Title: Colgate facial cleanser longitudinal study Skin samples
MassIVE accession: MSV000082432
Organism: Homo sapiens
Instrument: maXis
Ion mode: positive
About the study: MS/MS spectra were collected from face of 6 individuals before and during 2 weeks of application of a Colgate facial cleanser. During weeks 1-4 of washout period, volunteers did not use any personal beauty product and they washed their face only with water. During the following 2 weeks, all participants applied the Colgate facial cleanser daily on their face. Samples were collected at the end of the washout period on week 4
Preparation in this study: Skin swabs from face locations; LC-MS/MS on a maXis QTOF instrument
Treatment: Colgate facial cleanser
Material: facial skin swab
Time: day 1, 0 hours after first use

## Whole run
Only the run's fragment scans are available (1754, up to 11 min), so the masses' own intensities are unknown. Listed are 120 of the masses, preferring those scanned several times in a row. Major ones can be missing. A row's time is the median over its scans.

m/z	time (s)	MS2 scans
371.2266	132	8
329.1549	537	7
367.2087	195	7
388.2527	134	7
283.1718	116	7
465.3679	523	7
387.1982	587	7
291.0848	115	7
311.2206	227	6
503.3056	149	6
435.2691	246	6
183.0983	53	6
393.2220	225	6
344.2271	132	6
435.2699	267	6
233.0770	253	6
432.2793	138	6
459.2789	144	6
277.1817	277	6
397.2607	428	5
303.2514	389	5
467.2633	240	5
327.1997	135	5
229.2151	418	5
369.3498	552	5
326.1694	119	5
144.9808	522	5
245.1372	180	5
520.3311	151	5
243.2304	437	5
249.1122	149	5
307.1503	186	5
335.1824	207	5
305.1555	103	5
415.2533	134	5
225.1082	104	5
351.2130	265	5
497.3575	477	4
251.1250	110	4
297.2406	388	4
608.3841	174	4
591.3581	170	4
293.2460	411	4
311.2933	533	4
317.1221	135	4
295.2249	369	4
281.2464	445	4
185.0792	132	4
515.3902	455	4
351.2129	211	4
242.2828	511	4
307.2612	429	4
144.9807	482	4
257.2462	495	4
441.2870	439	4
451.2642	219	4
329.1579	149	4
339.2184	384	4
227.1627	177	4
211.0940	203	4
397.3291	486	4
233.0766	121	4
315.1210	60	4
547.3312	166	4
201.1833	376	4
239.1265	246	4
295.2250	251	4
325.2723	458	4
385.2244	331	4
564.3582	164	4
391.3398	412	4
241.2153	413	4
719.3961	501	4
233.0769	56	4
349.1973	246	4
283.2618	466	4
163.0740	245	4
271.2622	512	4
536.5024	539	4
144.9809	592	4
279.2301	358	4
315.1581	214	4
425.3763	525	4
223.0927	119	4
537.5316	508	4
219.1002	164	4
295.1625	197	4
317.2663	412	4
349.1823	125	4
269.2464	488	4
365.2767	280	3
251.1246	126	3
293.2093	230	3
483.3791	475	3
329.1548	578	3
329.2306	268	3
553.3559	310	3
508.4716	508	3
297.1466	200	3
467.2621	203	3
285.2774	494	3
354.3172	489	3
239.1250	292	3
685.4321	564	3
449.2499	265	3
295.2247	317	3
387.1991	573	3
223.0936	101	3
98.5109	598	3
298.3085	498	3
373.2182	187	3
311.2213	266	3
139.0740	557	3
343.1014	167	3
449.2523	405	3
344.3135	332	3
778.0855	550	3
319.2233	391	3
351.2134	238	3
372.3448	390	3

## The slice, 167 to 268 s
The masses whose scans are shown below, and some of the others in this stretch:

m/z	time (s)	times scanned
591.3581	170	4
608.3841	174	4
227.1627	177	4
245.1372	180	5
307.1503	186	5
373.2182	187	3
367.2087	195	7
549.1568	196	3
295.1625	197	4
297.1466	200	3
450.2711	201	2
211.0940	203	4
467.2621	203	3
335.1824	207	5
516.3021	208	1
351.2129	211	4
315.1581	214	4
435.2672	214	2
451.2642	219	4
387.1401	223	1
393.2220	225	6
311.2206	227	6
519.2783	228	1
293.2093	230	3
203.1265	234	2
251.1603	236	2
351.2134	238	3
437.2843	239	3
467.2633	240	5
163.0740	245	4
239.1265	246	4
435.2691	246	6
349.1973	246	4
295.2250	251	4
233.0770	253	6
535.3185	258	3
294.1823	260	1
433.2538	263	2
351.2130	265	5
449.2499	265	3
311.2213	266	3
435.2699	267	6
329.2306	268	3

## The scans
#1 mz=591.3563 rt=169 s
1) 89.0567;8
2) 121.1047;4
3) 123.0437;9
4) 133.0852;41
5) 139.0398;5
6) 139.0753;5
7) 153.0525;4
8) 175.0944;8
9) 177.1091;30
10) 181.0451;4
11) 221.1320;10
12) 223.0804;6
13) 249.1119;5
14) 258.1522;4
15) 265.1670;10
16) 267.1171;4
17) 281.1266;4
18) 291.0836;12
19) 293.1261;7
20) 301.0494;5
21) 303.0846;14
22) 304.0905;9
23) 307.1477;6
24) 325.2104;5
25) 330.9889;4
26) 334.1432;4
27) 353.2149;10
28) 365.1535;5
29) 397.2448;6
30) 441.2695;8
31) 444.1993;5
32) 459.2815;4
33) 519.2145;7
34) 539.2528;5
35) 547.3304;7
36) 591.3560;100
Likely HO-PEG13-OH, OCCOCCOCCOCCOCCOCCOCCOCCOCCOCCOCCOCCOCCO (C26H54O14, [M+H]+).

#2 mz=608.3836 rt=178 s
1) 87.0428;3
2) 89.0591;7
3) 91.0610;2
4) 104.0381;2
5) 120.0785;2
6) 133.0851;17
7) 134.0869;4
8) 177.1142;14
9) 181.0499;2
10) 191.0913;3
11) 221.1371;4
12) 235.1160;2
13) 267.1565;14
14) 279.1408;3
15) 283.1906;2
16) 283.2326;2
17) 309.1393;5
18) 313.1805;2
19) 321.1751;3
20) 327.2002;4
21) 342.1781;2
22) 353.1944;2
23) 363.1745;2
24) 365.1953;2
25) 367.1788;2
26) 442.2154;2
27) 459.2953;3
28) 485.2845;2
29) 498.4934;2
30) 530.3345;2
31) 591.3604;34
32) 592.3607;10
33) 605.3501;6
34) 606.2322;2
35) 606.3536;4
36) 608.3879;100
Appears at about the same time as scan 1, and the two masses fit one molecule, C26H54O14, as [M+H]+ there and [M+NH4]+ here. That would make the ion C26H58NO14+.
Peaks:
  m/z 608.3879 C26H58NO14+ (precursor)
  m/z 591.3604 C26H55O14+ (NH3 lost)
  m/z 459.2953 C24H43O8+
  m/z 327.2002 C14H31O8+
  m/z 313.1805 C20H25O3+
  m/z 283.1906 C16H27O4+
  m/z 267.1565 C15H23O4+
  m/z 235.1160 C10H19O6+
  m/z 221.1371 C10H21O5+
  m/z 191.0913 C8H15O5+
  m/z 181.0499 C9H9O4+
  m/z 133.0851 C6H13O3+
  m/z 89.0591 C4H9O2+
  m/z 87.0428 C4H7O2+

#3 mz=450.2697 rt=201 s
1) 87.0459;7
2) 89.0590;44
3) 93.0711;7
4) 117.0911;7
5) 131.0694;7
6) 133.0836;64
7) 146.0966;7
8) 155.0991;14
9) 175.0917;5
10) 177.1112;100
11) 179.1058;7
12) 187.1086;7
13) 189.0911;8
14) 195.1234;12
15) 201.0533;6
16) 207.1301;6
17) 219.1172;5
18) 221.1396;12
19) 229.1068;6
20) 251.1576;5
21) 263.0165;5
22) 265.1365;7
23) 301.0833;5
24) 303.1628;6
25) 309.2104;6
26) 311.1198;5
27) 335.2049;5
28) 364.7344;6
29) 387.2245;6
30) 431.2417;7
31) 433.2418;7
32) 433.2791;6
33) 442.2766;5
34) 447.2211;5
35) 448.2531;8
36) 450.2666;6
By mass alone: 146.0966 C10H12N+, 89.0590 C4H9O2+. Commonly read as 89.0590 (polyethylene glycol unit), though other structures fit. Formula: undetermined. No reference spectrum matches.

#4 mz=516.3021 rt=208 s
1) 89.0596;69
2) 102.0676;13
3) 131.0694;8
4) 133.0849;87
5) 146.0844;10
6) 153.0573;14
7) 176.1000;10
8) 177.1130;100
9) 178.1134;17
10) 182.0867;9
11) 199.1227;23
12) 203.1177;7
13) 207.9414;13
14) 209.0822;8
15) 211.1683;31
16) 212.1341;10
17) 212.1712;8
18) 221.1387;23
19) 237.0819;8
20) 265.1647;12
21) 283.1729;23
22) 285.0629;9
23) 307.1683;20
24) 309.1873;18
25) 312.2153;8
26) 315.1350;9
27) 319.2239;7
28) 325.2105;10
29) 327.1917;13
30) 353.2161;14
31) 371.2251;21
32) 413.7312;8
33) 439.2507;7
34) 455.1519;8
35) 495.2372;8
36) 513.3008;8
Ion formula probably C22H46NO12+. The call may need more than this one scan. Confidence 0.55.
Peaks:
  m/z 439.2507 C20H39O10+ (C2H7NO2 lost)
  m/z 371.2251 C16H35O9+
  m/z 353.2161 C16H33O8+
  m/z 319.2239 C20H31O3+
  m/z 283.1729 C12H27O7+
  m/z 265.1647 C12H25O6+
  m/z 221.1387 C10H21O5+
  m/z 211.1683 C13H23O2+
  m/z 209.0822 C11H13O4+
  m/z 177.1130 C8H17O4+
  m/z 133.0849 C6H13O3+
  m/z 131.0694 C6H11O3+
  m/z 89.0596 C4H9O2+

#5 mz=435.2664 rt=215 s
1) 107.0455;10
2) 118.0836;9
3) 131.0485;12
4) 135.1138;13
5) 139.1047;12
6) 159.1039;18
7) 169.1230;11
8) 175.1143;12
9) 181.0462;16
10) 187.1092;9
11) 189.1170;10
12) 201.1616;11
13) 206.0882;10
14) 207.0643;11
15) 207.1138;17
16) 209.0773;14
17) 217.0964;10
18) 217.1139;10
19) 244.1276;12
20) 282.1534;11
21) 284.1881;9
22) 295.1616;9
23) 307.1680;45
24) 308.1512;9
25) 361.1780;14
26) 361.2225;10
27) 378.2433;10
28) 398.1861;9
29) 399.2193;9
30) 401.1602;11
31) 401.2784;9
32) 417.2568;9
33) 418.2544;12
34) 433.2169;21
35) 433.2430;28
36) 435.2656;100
Neutral losses: H2O to 417.2568, H2S to 401.2784. By mass alone: 169.1230 C10H17O2+. Formula: undetermined. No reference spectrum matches.

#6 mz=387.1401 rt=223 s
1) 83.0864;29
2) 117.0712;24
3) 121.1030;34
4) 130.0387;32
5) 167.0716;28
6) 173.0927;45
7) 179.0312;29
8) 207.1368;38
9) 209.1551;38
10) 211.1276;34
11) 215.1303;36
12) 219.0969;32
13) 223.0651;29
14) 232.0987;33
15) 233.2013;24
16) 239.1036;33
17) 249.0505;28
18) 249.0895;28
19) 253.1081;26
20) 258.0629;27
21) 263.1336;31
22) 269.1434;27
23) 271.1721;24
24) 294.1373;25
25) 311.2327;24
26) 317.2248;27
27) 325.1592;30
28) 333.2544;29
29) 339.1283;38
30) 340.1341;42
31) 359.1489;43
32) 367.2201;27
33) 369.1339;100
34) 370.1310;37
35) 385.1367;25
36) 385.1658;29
Ion formula probably C21H23O7+. A better scan would help confirm this. Some main peaks are unassigned, so the spectrum may be mixed.

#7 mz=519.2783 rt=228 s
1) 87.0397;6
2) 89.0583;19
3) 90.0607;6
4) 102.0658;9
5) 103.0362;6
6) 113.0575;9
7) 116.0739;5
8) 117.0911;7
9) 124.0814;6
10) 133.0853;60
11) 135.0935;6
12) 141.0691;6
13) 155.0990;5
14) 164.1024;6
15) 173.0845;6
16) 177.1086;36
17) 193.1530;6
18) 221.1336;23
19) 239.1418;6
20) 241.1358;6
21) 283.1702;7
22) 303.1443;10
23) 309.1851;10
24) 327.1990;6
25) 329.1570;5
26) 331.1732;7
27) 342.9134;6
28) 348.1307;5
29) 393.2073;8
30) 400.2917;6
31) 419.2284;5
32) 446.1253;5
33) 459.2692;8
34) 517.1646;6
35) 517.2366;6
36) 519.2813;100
Ion formula C25H43O11+; adduct and structure open. Confidence 0.93.
Peaks:
  m/z 519.2813 C25H43O11+ (precursor)
  m/z 419.2284 C20H35O9+
  m/z 331.1732 C16H27O7+
  m/z 329.1570 C16H25O7+
  m/z 327.1990 C14H31O8+
  m/z 303.1443 C14H23O7+
  m/z 283.1702 C19H23O2+
  m/z 239.1418 C17H19O+
  m/z 221.1336 C17H17+
  m/z 141.0691 C11H9+
  m/z 133.0853 C6H13O3+
  m/z 117.0911 C6H13O2+
  m/z 89.0583 C4H9O2+
Possible structures for C25H42O11 [M+H]+ (probability):
  O=Cc1ccc(OCCOCCOCCOCCOCCOCCOCCOCCOCCO)cc1 (14%)
  not listed (86%)

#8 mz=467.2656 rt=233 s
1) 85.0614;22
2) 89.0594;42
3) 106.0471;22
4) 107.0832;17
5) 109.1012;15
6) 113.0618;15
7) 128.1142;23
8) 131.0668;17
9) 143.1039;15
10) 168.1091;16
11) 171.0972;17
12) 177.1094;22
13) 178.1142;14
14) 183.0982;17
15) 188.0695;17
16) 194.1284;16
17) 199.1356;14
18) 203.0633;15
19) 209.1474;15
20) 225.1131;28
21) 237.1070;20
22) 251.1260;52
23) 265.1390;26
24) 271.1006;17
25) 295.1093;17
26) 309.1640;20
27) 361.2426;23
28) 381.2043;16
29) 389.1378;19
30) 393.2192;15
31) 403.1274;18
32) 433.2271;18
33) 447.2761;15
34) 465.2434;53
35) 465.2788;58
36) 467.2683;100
By mass alone: 109.1012 C8H13+, 89.0594 C4H9O2+. Commonly read as 89.0594 (polyethylene glycol unit), though other structures fit. Formula: undetermined. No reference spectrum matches.

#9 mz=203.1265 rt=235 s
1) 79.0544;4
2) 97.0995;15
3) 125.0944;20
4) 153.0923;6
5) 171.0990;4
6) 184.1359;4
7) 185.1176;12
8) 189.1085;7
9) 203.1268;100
Ion formula C10H19O4+; adduct and structure open. A better scan would help confirm this.

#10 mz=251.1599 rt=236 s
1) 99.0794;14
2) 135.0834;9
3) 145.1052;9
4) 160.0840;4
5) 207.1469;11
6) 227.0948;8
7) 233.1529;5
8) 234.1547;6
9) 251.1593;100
Ion formula probably C13H24NaO3+. A better scan would help confirm this.

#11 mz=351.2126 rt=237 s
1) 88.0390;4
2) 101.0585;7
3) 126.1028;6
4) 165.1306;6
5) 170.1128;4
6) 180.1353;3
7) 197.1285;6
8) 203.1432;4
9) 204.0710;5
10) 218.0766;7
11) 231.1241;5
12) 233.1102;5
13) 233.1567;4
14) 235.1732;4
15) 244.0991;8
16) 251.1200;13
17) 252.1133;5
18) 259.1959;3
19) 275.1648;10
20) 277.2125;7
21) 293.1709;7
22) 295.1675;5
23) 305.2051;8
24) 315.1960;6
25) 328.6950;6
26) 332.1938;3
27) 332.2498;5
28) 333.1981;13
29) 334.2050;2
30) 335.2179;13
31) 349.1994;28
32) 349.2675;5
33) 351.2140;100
Ion formula probably C18H32NaO5+. This ion alone may not settle the call.

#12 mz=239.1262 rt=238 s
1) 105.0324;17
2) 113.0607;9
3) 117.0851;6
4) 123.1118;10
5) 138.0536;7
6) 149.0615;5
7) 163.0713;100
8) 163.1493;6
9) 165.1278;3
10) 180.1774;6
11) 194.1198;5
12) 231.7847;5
Ion formula C13H19O4+; adduct and structure open. A better scan would help confirm this. Some main peaks are unassigned, so the spectrum may be mixed.

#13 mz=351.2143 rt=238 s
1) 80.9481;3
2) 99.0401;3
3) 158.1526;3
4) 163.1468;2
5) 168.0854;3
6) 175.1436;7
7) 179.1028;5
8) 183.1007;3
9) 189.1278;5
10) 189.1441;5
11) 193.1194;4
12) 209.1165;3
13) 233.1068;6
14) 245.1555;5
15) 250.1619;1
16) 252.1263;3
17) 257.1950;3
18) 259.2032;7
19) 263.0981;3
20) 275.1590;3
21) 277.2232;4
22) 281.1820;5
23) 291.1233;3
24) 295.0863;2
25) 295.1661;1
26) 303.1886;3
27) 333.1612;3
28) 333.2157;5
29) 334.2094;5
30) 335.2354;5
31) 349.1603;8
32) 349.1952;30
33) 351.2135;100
Ion formula probably C20H31O5+. A better scan would help confirm this.

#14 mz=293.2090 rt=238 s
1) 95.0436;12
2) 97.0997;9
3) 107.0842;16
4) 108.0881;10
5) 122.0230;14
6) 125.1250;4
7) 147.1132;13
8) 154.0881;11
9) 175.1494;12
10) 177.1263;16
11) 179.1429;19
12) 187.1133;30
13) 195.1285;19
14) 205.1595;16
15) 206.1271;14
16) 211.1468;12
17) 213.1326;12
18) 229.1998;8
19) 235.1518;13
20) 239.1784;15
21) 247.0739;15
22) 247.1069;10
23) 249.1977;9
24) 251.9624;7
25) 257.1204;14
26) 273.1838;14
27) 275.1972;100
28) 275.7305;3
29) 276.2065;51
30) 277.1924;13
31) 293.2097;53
Ion formula C18H29O3+; adduct and structure open. A better scan would help confirm this.

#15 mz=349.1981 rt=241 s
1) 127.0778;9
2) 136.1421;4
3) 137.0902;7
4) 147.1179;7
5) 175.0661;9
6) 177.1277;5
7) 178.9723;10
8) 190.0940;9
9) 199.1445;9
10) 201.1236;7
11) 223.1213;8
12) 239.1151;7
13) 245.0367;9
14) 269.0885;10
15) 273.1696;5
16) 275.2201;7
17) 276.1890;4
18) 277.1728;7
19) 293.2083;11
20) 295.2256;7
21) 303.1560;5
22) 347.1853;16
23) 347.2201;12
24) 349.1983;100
Ion formula probably C20H29O5+. A better scan would help confirm this.

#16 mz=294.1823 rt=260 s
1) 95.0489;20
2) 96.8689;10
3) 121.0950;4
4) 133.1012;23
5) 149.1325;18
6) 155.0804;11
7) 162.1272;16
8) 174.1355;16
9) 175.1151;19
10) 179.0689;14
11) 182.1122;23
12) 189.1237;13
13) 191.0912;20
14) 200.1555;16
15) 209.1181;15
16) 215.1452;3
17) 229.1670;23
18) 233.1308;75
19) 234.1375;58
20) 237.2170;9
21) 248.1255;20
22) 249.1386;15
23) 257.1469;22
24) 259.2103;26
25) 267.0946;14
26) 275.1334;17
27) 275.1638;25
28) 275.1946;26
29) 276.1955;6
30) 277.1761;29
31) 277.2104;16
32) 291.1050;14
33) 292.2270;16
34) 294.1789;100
By mass alone: 162.1272 C11H16N+, 149.1325 C11H17+, 133.1012 C10H13+. Formula: undetermined. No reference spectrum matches.

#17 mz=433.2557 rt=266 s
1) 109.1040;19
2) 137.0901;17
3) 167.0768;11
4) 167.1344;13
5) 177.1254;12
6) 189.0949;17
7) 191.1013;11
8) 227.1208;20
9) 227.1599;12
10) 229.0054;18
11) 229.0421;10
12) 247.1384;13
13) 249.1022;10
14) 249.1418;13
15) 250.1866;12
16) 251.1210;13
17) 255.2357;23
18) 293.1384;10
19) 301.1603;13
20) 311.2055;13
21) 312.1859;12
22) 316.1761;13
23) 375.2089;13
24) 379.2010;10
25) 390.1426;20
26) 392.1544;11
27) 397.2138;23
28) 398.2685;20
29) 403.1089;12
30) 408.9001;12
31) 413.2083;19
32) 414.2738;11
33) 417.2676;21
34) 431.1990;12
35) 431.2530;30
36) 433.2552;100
Ion formula probably C23H38NaO6+. This ion alone may not settle the call. Some main peaks are unassigned, so the spectrum may be mixed.

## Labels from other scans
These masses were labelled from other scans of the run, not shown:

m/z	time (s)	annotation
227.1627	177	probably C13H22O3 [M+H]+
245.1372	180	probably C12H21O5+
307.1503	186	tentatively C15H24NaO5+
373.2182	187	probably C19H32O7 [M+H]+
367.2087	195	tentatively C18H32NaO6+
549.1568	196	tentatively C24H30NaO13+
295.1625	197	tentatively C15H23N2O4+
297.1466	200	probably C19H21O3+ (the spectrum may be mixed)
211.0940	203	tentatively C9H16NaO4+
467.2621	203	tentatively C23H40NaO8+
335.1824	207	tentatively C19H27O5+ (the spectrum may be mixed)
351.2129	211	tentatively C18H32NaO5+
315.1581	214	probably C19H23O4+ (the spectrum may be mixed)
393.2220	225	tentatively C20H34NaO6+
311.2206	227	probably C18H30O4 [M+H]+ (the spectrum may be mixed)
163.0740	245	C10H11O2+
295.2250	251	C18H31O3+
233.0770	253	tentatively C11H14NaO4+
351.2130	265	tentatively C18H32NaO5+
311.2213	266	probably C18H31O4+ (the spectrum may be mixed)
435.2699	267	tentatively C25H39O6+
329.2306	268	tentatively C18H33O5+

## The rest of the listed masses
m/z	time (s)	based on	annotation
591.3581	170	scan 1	likely HO-PEG13-OH, C26H54O14 [M+H]+, usually a lab contaminant
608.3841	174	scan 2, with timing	probably [M+NH4]+ of the molecule that gives 591.3581 (likely HO-PEG13-OH), usually a lab contaminant
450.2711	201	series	probably a PEG-type polymer or detergent, one of a series with steps of C2H4O
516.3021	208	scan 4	tentatively C22H46NO12+
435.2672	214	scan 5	unknown
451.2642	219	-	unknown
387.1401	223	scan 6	tentatively C21H23O7+ (the spectrum may be mixed)
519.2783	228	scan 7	C25H43O11+
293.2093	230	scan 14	probably C18H29O3+
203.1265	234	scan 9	probably C10H19O4+
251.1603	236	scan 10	tentatively C13H24NaO3+
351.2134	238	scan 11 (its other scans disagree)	tentatively C18H32NaO5+
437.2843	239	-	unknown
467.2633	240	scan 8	unknown
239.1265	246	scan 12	probably C13H19O4+ (the spectrum may be mixed)
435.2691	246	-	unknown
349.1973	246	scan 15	tentatively C20H29O5+
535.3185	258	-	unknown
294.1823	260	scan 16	unknown
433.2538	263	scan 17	tentatively C23H38NaO6+ (the spectrum may be mixed)
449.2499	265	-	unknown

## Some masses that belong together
- At 170 s, 2 masses probably come from one molecule, likely HO-PEG13-OH (C26H54O14), usually a lab contaminant: 591.3581 [M+H]+ and 608.3841 [M+NH4]+.